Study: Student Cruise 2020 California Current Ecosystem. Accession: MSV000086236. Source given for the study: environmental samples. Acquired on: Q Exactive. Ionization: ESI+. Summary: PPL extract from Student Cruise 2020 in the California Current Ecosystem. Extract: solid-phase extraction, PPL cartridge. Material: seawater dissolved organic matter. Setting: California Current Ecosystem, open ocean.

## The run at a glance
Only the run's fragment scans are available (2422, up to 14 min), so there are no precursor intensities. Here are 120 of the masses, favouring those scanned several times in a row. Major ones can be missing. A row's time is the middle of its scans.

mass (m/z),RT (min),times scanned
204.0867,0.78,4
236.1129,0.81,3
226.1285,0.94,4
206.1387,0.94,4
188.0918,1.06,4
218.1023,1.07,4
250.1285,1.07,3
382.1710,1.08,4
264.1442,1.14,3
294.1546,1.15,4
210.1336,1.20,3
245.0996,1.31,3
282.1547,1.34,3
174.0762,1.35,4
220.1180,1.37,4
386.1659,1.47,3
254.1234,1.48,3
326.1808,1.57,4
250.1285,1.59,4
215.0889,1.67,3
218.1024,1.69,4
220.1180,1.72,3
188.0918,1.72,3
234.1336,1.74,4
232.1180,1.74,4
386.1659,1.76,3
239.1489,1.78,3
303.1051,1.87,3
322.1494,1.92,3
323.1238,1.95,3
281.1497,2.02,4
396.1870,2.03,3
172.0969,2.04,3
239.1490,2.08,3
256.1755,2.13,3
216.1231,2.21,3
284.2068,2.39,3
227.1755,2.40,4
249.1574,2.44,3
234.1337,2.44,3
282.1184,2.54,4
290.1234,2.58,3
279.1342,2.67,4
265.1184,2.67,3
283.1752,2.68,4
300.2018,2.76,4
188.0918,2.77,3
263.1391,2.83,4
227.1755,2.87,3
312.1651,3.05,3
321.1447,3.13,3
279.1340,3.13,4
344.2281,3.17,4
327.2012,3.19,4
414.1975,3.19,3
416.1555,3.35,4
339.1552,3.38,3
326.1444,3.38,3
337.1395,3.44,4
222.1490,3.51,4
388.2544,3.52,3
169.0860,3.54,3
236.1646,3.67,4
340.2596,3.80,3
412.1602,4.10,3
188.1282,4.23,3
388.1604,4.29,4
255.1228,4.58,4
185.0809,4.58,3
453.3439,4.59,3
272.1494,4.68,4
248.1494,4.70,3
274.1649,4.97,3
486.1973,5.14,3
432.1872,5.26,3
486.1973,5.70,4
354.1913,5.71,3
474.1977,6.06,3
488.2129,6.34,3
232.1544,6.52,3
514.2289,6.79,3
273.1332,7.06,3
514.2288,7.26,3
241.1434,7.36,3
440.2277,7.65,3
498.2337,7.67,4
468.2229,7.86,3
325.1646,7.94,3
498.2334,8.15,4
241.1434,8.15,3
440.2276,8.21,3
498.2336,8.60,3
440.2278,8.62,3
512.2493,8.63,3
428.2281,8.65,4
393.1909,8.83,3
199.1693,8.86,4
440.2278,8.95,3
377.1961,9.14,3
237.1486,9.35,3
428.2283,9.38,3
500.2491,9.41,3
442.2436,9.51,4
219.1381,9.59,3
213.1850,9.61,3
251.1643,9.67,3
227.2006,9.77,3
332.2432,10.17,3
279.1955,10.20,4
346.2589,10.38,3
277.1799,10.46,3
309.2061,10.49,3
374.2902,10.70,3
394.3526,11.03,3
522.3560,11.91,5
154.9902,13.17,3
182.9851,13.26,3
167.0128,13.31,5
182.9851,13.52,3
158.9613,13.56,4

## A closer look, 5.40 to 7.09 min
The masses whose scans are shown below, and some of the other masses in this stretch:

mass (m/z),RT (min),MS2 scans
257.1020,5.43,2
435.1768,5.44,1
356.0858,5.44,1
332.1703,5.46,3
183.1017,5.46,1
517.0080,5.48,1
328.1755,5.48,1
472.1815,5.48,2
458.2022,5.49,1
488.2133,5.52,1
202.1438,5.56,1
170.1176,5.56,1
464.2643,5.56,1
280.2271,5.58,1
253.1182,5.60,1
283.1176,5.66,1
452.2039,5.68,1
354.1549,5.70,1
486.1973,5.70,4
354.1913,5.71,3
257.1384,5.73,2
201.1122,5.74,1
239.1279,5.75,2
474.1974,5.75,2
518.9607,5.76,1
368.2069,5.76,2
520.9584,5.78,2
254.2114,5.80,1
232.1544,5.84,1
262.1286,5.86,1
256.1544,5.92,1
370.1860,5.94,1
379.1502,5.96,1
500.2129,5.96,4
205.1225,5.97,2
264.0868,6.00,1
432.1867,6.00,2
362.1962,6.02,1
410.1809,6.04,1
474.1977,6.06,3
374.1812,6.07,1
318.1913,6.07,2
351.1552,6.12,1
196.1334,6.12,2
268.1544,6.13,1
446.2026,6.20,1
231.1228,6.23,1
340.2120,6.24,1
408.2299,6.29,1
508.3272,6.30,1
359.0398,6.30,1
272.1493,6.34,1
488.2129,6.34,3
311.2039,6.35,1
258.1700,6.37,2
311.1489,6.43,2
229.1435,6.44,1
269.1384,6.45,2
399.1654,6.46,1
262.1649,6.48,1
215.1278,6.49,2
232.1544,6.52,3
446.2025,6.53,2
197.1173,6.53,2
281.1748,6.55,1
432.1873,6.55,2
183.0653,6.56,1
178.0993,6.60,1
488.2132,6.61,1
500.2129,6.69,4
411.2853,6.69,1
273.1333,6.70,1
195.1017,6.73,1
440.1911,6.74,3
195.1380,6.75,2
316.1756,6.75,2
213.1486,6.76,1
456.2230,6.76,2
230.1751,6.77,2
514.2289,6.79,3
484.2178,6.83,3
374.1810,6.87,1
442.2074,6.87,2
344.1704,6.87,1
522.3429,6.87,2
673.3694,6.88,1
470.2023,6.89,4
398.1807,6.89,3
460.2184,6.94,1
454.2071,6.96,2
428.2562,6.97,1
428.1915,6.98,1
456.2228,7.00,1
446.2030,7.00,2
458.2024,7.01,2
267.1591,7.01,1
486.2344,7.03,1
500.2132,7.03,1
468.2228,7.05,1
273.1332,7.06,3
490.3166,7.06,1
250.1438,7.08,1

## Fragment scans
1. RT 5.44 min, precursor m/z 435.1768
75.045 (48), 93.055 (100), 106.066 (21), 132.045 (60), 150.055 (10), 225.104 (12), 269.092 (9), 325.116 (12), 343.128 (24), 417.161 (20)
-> Ion C21H27N2O8+, likely [M+H]+ of C21H26N2O8; structure open.
Chance of each structure for C21H26N2O8 [M+H]+:
O=C(Nc1ccc(Cc2ccc(NC(=O)OCC(O)CO)cc2)cc1)OCC(O)CO (in silico) (0.20)
O=C(Nc1ccc(Cc2ccc(NC(=O)OC(CO)CO)cc2)cc1)OC(CO)CO (0.03)
something else (0.77)
Peaks:
75.045: C3H7O2+
93.055: C3H9O3+
106.066: C7H8N+
132.045: C8H6NO+
150.055: C8H8NO2+
269.092: C15H13N2O3+
325.116: C15H19NO7+•
343.128: C15H21NO8+•

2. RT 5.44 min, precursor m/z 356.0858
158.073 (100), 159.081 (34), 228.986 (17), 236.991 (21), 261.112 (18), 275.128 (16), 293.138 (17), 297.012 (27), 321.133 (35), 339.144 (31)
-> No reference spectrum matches. No formula scored well. Losses from the precursor: C3H9N to 297.012. Fragments with one fitting formula: 159.081 C11H11O+.

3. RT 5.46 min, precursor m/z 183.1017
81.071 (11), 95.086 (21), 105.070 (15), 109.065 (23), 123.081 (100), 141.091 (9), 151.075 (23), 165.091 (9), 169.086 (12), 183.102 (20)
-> Ion formula C10H15O3+; adduct and structure open.
Peaks:
81.071: C6H9+
95.086: C7H11+ loss of C3H4O3
105.070: C8H9+ loss of C2H6O3
109.065: C7H9O+ loss of C3H6O2
123.081: C8H11O+ loss of C2H4O2
141.091: C8H13O2+ loss of C2H2O
151.075: C9H11O2+ loss of CH4O
165.091: C10H13O2+ loss of H2O
169.086: C9H13O3+ loss of CH2
183.102: C10H15O3+ precursor

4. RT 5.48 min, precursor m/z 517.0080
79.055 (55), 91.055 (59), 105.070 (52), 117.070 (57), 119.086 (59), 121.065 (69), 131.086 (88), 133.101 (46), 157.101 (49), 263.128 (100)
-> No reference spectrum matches. No formula scored well. Fragments with one fitting formula: 157.101 C12H13+, 133.101 C10H13+, 131.086 C10H11+, 121.065 C8H9O+, 119.086 C9H11+, 117.070 C9H9+, 105.070 C8H9+, 91.055 C7H7+, 79.055 C6H7+. Commonly read as 91.055 (benzyl or tropylium), though other structures fit.

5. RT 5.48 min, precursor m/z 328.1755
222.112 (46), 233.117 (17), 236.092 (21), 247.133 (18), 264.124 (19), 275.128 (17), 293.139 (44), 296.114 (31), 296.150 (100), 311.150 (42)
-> Ion formula C16H26NO6+; adduct and structure open.
Peaks:
222.112: C12H16NO3+
233.117: C14H17O3+
247.133: C15H19O3+
264.124: C14H18NO4+
275.128: C16H19O4+ loss of 2 H2O + NH3
293.139: C16H21O5+ loss of H2O + NH3
296.150: C15H22NO5+ loss of CH4O
311.150: C16H23O6+ loss of NH3

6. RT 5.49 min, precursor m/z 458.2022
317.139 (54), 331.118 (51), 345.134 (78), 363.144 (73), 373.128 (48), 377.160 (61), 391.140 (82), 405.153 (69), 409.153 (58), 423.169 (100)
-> Ion C21H32NO10+, likely [M+NH4]+ of C21H28O10; structure open.
Peaks:
317.139: C18H21O5+
331.118: C18H19O6+
345.134: C19H21O6+
363.144: C19H23O7+
373.128: C20H21O7+
377.160: C20H25O7+
391.140: C20H23O8+

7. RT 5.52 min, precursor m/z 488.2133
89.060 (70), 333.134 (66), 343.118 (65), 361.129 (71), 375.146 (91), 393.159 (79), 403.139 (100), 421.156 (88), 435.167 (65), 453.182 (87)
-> Ion formula probably C22H34NO11+. This ion alone may not settle the call.

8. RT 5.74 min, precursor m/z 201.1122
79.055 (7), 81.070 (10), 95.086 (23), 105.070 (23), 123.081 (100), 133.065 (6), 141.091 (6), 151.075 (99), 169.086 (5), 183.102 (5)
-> Ion formula C10H17O4+; adduct and structure open.
Peaks:
79.055: C6H7+
81.070: C6H9+
95.086: C7H11+
105.070: C8H9+
123.081: C8H11O+ loss of C2H6O3
133.065: C9H9O+
141.091: C8H13O2+ loss of C2H4O2
151.075: C9H11O2+
169.086: C9H13O3+ loss of CH4O
183.102: C10H15O3+ loss of H2O

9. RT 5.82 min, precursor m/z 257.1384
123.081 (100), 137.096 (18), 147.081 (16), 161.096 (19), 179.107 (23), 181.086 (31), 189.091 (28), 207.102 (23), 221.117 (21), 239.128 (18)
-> Ion formula C13H21O5+; adduct and structure open.
Peaks:
123.081: C8H11O+
137.096: C9H13O+
147.081: C10H11O+
161.096: C11H13O+
179.107: C11H15O2+ loss of C2H6O3
181.086: C10H13O3+ loss of C3H8O2
189.091: C12H13O2+
207.102: C12H15O3+
221.117: C13H17O3+ loss of 2 H2O
239.128: C13H19O4+ loss of H2O

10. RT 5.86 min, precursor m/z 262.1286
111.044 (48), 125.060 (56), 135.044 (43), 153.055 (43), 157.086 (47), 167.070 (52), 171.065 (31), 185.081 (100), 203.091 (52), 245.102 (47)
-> Ion formula C11H20NO6+; adduct and structure open.
Peaks:
111.044: C6H7O2+
125.060: C7H9O2+
135.044: C8H7O2+
153.055: C8H9O3+
157.086: C8H13O3+
167.070: C9H11O3+
171.065: C8H11O4+ loss of C3H9NO2
185.081: C9H13O4+ loss of C2H7NO2
203.091: C9H15O5+ loss of C2H5NO
245.102: C11H17O6+ loss of NH3

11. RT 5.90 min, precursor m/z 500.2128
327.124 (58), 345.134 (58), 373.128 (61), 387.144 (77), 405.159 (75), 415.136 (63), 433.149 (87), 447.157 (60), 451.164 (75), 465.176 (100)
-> Ion C23H34NO11+, likely [M+NH4]+ of C23H30O11; structure open.
Peaks:
373.128: C20H21O7+
387.144: C21H23O7+
433.149: C22H25O9+
465.176: C23H29O10+ loss of H2O + NH3

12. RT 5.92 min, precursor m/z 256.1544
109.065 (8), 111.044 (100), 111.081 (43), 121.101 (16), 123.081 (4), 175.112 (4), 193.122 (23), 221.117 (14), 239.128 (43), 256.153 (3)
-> Ion formula C13H22NO4+; adduct and structure open.
Peaks:
109.065: C7H9O+
111.044: C6H7O2+
111.081: C7H11O+
121.101: C9H13+
123.081: C8H11O+
175.112: C12H15O+
193.122: C12H17O2+ loss of CH5NO2
221.117: C13H17O3+ loss of H2O + NH3
239.128: C13H19O4+ loss of NH3
256.153: C13H22NO4+ precursor

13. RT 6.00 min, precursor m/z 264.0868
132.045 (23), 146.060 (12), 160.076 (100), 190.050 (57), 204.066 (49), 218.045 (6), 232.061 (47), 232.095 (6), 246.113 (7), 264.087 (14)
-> Ion formula C13H14NO5+; adduct and structure open.
Peaks:
132.045: C8H6NO+
146.060: C9H8NO+
160.076: C10H10NO+
190.050: C10H8NO3+ loss of C3H6O2
204.066: C11H10NO3+ loss of C2H4O2
218.045: C11H8NO4+ loss of C2H6O
232.061: C12H10NO4+ loss of CH4O
264.087: C13H14NO5+ precursor

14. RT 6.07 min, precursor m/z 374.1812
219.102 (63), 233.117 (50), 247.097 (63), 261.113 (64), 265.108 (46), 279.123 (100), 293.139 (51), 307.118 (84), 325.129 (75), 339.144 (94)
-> Ion C17H28NO8+, likely [M+NH4]+ of C17H24O8; structure open.
Peaks:
233.117: C14H17O3+
247.097: C14H15O4+
261.113: C15H17O4+
265.108: C14H17O5+
279.123: C15H19O5+
293.139: C16H21O5+
307.118: C16H19O6+
325.129: C16H21O7+
339.144: C17H23O7+ loss of H2O + NH3

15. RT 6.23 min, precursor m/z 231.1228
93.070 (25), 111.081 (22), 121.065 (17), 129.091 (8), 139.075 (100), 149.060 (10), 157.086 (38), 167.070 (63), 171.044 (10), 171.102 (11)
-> Ion C11H19O5+, likely [M+H]+ of C11H18O5; structure open.
Chance of each structure for C11H18O5 [M+H]+:
dimethyl 4-oxononanedioate, COC(=O)CCCCC(=O)CCC(=O)OC (0.18)
something else (0.82)
Peaks:
93.070: C7H9+
111.081: C7H11O+
121.065: C8H9O+
129.091: C7H13O2+
139.075: C8H11O2+ loss of C3H8O3
149.060: C9H9O2+
157.086: C8H13O3+ loss of C3H6O2
167.070: C9H11O3+
171.102: C9H15O3+ loss of C2H4O2

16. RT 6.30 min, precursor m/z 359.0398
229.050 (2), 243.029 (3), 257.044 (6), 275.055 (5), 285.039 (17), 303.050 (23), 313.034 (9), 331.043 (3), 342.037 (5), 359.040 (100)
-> Ion C17H11O9+, likely [M+H]+ of C17H10O9; structure open.
Peaks:
229.050: C13H9O4+
243.029: C13H7O5+
257.044: C14H9O5+
275.055: C14H11O6+ loss of C3O3
285.039: C15H9O6+ loss of C2H2O3
303.050: C15H11O7+ loss of C2O2
313.034: C16H9O7+ loss of CH2O2
342.037: C17H10O8+•
359.040: C17H11O9+ precursor

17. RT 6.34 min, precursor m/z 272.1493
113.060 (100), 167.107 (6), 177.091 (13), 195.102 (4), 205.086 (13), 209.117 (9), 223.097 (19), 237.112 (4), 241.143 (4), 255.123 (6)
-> Ion C13H22NO5+, likely [M+NH4]+ of C13H18O5; structure open.
Peaks:
113.060: C6H9O2+
167.107: C10H15O2+
177.091: C11H13O2+
195.102: C11H15O3+ loss of C2H7NO2
205.086: C12H13O3+
209.117: C12H17O3+ loss of CH5NO2
223.097: C12H15O4+
237.112: C13H17O4+ loss of H2O + NH3
255.123: C13H19O5+ loss of NH3

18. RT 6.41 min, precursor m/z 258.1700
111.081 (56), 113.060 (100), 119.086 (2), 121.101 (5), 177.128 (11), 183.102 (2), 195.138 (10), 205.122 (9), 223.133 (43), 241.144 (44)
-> Ion formula C13H24NO4+; adduct and structure open.
Peaks:
111.081: C7H11O+
113.060: C6H9O2+
121.101: C9H13+
177.128: C12H17O+
195.138: C12H19O2+ loss of CH5NO2
205.122: C13H17O2+ loss of 2 H2O + NH3
223.133: C13H19O3+ loss of H2O + NH3
241.144: C13H21O4+ loss of NH3

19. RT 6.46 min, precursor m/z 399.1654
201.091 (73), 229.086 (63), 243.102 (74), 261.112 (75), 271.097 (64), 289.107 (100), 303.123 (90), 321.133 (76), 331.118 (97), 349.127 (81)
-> Ion formula C19H27O9+; adduct and structure open.
Peaks:
201.091: C13H13O2+
261.112: C15H17O4+
271.097: C16H15O4+
289.107: C16H17O5+
303.123: C17H19O5+
321.133: C17H21O6+ loss of C2H6O3
331.118: C18H19O6+

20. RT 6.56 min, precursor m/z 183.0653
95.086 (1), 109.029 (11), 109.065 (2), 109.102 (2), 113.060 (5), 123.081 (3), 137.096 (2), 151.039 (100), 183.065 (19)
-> Ion C9H11O4+, likely [M+H]+ of C9H10O4; structure open.
Peaks:
109.029: C6H5O2+ loss of C3H6O2
113.060: C6H9O2+ loss of C3H2O2
151.039: C8H7O3+ loss of CH4O
183.065: C9H11O4+ precursor

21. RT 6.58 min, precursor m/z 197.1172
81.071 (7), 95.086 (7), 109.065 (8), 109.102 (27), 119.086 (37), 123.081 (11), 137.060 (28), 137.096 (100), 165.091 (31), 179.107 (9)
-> Ion formula C11H17O3+; adduct and structure open.
Peaks:
81.071: C6H9+
95.086: C7H11+
109.065: C7H9O+ loss of C4H8O2
109.102: C8H13+ loss of C3H4O3
119.086: C9H11+ loss of C2H6O3
123.081: C8H11O+ loss of C3H6O2
137.060: C8H9O2+ loss of C3H8O
137.096: C9H13O+ loss of C2H4O2
165.091: C10H13O2+ loss of CH4O
179.107: C11H15O2+ loss of H2O

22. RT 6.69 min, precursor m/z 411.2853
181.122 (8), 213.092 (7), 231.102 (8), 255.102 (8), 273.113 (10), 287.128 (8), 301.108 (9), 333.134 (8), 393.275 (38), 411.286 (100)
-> Ion formula probably C22H39N2O5+.
Peaks:
181.122: C11H17O2+
213.092: C14H13O2+
393.275: C22H37N2O4+ loss of H2O
411.286: C22H39N2O5+ precursor

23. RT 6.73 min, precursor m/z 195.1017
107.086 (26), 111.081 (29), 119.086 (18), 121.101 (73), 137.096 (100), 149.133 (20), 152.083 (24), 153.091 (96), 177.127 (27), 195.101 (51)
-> Ion formula C11H15O3+; adduct and structure open.
Peaks:
107.086: C8H11+ loss of C3H4O3
111.081: C7H11O+ loss of C4H4O2
119.086: C9H11+ loss of C2H4O3
121.101: C9H13+ loss of C2H2O3
137.096: C9H13O+ loss of C2H2O2
152.083: C9H12O2+•
153.091: C9H13O2+ loss of C2H2O
195.101: C11H15O3+ precursor

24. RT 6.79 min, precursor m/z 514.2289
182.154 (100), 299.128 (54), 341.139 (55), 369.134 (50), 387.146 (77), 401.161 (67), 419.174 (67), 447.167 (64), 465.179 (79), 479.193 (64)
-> Ion formula probably C24H36NO11+. This scan alone may not settle the call.
Peaks:
182.154: C11H20NO+
369.134: C21H21O6+
387.146: C21H23O7+
401.161: C22H25O7+
447.167: C23H27O9+
479.193: C24H31O10+ loss of H2O + NH3

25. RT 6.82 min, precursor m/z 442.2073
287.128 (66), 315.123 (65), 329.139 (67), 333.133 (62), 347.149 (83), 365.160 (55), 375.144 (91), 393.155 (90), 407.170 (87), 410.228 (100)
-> Ion C21H32NO9+, likely [M+NH4]+ of C21H28O9; structure open.
Peaks:
315.123: C18H19O5+
329.139: C19H21O5+
333.133: C18H21O6+
347.149: C19H23O6+
365.160: C19H25O7+ loss of C2H7NO2
393.155: C20H25O8+
407.170: C21H27O8+ loss of H2O + NH3

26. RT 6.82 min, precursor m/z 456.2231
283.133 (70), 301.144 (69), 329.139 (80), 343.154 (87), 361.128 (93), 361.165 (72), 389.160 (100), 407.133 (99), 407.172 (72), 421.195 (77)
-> Ion C22H34NO9+, likely [M+NH4]+ of C22H30O9; structure open.

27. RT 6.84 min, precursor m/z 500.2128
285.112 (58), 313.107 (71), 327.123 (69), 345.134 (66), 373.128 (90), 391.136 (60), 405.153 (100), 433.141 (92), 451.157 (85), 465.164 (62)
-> Ion C23H34NO11+, likely [M+NH4]+ of C23H30O11; structure open.

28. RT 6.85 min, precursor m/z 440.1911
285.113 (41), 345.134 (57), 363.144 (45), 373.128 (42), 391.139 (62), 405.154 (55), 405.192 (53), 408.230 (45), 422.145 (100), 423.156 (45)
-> Ion formula C21H30NO9+; adduct and structure open.
Peaks:
345.134: C19H21O6+
363.144: C19H23O7+ loss of C2H7NO2
391.139: C20H23O8+

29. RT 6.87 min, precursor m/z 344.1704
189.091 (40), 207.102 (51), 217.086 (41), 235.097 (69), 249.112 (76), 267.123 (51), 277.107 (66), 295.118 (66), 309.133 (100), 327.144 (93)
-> Ion C16H26NO7+, likely [M+NH4]+ of C16H22O7; structure open.
Peaks:
189.091: C12H13O2+
207.102: C12H15O3+
217.086: C13H13O3+
235.097: C13H15O4+
249.112: C14H17O4+
267.123: C14H19O5+ loss of C2H7NO2
277.107: C15H17O5+
295.118: C15H19O6+
309.133: C16H21O6+ loss of H2O + NH3
327.144: C16H23O7+ loss of NH3

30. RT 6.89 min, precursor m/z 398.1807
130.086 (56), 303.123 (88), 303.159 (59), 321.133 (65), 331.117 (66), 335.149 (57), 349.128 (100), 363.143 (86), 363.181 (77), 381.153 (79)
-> Ion formula C19H28NO8+; adduct and structure open.
Peaks:
303.123: C17H19O5+
303.159: C18H23O4+ loss of CH5NO4
321.133: C17H21O6+ loss of C2H7NO2

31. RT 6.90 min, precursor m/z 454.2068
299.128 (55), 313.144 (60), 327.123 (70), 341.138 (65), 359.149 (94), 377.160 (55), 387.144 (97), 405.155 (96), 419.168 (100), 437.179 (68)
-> Ion formula C22H32NO9+; adduct and structure open.
Peaks:
313.144: C19H21O4+
327.123: C19H19O5+
341.138: C20H21O5+
359.149: C20H23O6+
377.160: C20H25O7+ loss of C2H7NO2
387.144: C21H23O7+
405.155: C21H25O8+

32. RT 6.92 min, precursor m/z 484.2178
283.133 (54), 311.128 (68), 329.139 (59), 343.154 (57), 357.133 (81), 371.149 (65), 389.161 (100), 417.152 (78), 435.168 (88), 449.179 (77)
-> Ion formula C23H34NO10+; adduct and structure open.

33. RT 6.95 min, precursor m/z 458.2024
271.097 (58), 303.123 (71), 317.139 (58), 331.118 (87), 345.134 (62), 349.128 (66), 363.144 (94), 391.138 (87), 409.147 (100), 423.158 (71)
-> Ion C21H32NO10+, likely [M+NH4]+ of C21H28O10; structure open.
Peaks:
317.139: C18H21O5+
331.118: C18H19O6+
345.134: C19H21O6+
349.128: C18H21O7+
363.144: C19H23O7+

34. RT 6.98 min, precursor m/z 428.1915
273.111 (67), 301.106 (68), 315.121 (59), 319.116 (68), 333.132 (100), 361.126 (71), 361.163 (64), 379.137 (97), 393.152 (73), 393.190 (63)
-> Ion formula C20H30NO9+; adduct and structure open. This scan alone may not settle the call.

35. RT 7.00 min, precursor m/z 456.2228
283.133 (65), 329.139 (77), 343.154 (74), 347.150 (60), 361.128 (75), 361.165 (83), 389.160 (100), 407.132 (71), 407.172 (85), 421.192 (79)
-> Ion formula C22H34NO9+; adduct and structure open.

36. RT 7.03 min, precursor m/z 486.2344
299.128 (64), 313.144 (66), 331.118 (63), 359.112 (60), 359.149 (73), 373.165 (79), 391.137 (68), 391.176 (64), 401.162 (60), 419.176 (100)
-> Ion C23H36NO10+, likely [M+NH4]+ of C23H32O10; structure open.

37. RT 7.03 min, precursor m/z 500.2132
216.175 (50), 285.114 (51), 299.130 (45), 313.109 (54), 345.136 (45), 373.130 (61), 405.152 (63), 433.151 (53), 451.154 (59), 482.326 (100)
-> Ion formula C23H34NO11+; adduct and structure open. This scan alone may not settle the call.

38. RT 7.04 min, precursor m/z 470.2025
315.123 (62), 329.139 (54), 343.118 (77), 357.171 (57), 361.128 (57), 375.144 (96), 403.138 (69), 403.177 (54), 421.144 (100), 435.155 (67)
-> Ion formula C22H32NO10+; adduct and structure open.
Peaks:
329.139: C19H21O5+
343.118: C19H19O6+
357.171: C21H25O5+
361.128: C19H21O7+
375.144: C20H23O7+

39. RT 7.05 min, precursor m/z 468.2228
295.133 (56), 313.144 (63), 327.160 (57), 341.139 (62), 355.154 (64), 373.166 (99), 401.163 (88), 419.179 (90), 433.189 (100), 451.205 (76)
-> Ion C23H34NO9+, likely [M+NH4]+ of C23H30O9; structure open.

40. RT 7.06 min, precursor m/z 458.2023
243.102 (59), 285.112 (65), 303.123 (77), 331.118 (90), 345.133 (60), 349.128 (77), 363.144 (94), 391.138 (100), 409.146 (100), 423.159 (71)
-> Ion C21H32NO10+, likely [M+NH4]+ of C21H28O10; structure open.
Peaks:
243.102: C15H15O3+
331.118: C18H19O6+
345.133: C19H21O6+
349.128: C18H21O7+
363.144: C19H23O7+

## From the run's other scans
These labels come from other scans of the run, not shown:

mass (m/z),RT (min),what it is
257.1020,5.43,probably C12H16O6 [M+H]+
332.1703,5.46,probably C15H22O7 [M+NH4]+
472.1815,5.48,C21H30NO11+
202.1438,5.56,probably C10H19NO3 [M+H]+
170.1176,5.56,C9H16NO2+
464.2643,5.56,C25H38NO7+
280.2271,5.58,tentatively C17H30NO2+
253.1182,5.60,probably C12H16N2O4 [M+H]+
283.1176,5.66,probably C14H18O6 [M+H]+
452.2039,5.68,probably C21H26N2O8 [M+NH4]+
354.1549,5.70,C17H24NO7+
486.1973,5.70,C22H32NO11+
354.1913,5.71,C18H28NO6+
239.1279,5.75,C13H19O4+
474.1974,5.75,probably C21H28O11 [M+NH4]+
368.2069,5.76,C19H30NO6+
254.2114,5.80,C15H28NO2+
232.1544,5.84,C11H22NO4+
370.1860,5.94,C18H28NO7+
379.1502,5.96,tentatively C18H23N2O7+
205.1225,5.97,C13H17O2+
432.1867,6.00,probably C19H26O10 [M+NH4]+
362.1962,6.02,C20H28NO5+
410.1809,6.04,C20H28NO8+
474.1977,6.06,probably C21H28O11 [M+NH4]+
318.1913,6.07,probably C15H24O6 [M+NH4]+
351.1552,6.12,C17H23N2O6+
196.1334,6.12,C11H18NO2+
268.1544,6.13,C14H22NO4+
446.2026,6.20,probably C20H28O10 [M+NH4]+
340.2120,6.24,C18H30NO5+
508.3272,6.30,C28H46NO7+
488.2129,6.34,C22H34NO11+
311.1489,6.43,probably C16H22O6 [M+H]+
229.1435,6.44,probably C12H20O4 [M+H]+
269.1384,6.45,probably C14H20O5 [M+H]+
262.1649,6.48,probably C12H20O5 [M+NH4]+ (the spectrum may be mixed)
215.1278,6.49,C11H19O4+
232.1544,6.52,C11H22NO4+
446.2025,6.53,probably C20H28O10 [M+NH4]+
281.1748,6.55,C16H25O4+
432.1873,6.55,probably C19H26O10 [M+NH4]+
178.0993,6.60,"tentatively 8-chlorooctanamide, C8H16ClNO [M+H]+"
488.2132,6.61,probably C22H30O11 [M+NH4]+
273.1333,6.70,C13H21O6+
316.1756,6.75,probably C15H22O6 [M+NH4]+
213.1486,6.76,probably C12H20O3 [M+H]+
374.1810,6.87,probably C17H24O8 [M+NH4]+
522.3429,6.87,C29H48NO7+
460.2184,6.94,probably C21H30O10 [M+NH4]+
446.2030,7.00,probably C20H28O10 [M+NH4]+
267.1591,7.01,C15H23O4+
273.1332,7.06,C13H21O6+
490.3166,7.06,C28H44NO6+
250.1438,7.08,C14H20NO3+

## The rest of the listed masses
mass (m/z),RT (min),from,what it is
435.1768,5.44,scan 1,probably C21H26N2O8 [M+H]+
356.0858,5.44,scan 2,unknown
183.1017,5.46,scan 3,C10H15O3+
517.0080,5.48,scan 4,unknown
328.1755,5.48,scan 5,C16H26NO6+
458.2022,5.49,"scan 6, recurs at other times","probably C21H28O10 [M+NH4]+ (perhaps background, or a peak's tail)"
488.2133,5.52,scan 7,tentatively C22H34NO11+
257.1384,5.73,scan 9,C13H21O5+
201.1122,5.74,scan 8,C10H17O4+
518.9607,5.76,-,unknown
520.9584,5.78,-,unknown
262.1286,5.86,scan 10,C11H20NO6+
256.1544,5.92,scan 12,C13H22NO4+
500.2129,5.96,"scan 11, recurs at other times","probably C23H30O11 [M+NH4]+ (perhaps background, or a peak's tail)"
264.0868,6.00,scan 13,C13H14NO5+
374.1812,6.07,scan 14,probably C17H24O8 [M+NH4]+
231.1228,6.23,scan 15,probably C11H18O5 [M+H]+
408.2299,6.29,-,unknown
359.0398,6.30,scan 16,probably C17H10O9 [M+H]+
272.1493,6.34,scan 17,probably C13H18O5 [M+NH4]+
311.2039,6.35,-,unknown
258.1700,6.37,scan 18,C13H24NO4+
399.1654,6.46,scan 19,C19H27O9+
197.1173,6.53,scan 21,C11H17O3+
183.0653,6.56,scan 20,probably C9H10O4 [M+H]+
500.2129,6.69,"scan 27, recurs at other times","probably C23H30O11 [M+NH4]+ (perhaps background, or a peak's tail)"
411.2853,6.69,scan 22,tentatively C22H39N2O5+
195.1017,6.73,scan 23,C11H15O3+
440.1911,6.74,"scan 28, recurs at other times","C21H30NO9+ (perhaps background, or a peak's tail)"
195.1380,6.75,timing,probably [M+H-H2O]+ of the molecule that gives 213.1486 (C12H20O3)
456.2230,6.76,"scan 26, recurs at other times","probably C22H30O9 [M+NH4]+ (perhaps background, or a peak's tail)"
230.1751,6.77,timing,probably [M+NH4]+ of the molecule that gives 213.1486 (C12H20O3)
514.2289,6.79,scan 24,tentatively C24H36NO11+
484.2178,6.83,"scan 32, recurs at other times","probably C23H34NO10+ (perhaps background, or a peak's tail)"
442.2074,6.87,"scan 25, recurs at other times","probably C21H28O9 [M+NH4]+ (perhaps background, or a peak's tail)"
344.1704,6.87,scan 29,probably C16H22O7 [M+NH4]+
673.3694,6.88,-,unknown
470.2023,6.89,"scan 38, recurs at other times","C22H32NO10+ (perhaps background, or a peak's tail)"
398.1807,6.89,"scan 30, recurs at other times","C19H28NO8+ (perhaps background, or a peak's tail)"
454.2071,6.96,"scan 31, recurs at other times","C22H32NO9+ (perhaps background, or a peak's tail)"
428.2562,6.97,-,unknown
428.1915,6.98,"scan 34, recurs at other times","probably C20H30NO9+ (perhaps background, or a peak's tail)"
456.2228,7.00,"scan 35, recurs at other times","probably C22H34NO9+ (perhaps background, or a peak's tail)"
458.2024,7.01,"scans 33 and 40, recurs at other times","probably C21H28O10 [M+NH4]+ (perhaps background, or a peak's tail)"
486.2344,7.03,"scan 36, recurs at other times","probably C23H32O10 [M+NH4]+ (perhaps background, or a peak's tail)"
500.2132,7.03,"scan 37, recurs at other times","probably C23H34NO11+ (perhaps background, or a peak's tail)"
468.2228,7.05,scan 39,probably C23H30O9 [M+NH4]+

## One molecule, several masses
- At 6.76 min, 3 masses probably come from one molecule, C12H20O3: 213.1486 [M+H]+, 230.1751 [M+NH4]+ and 195.1380 [M+H-H2O]+.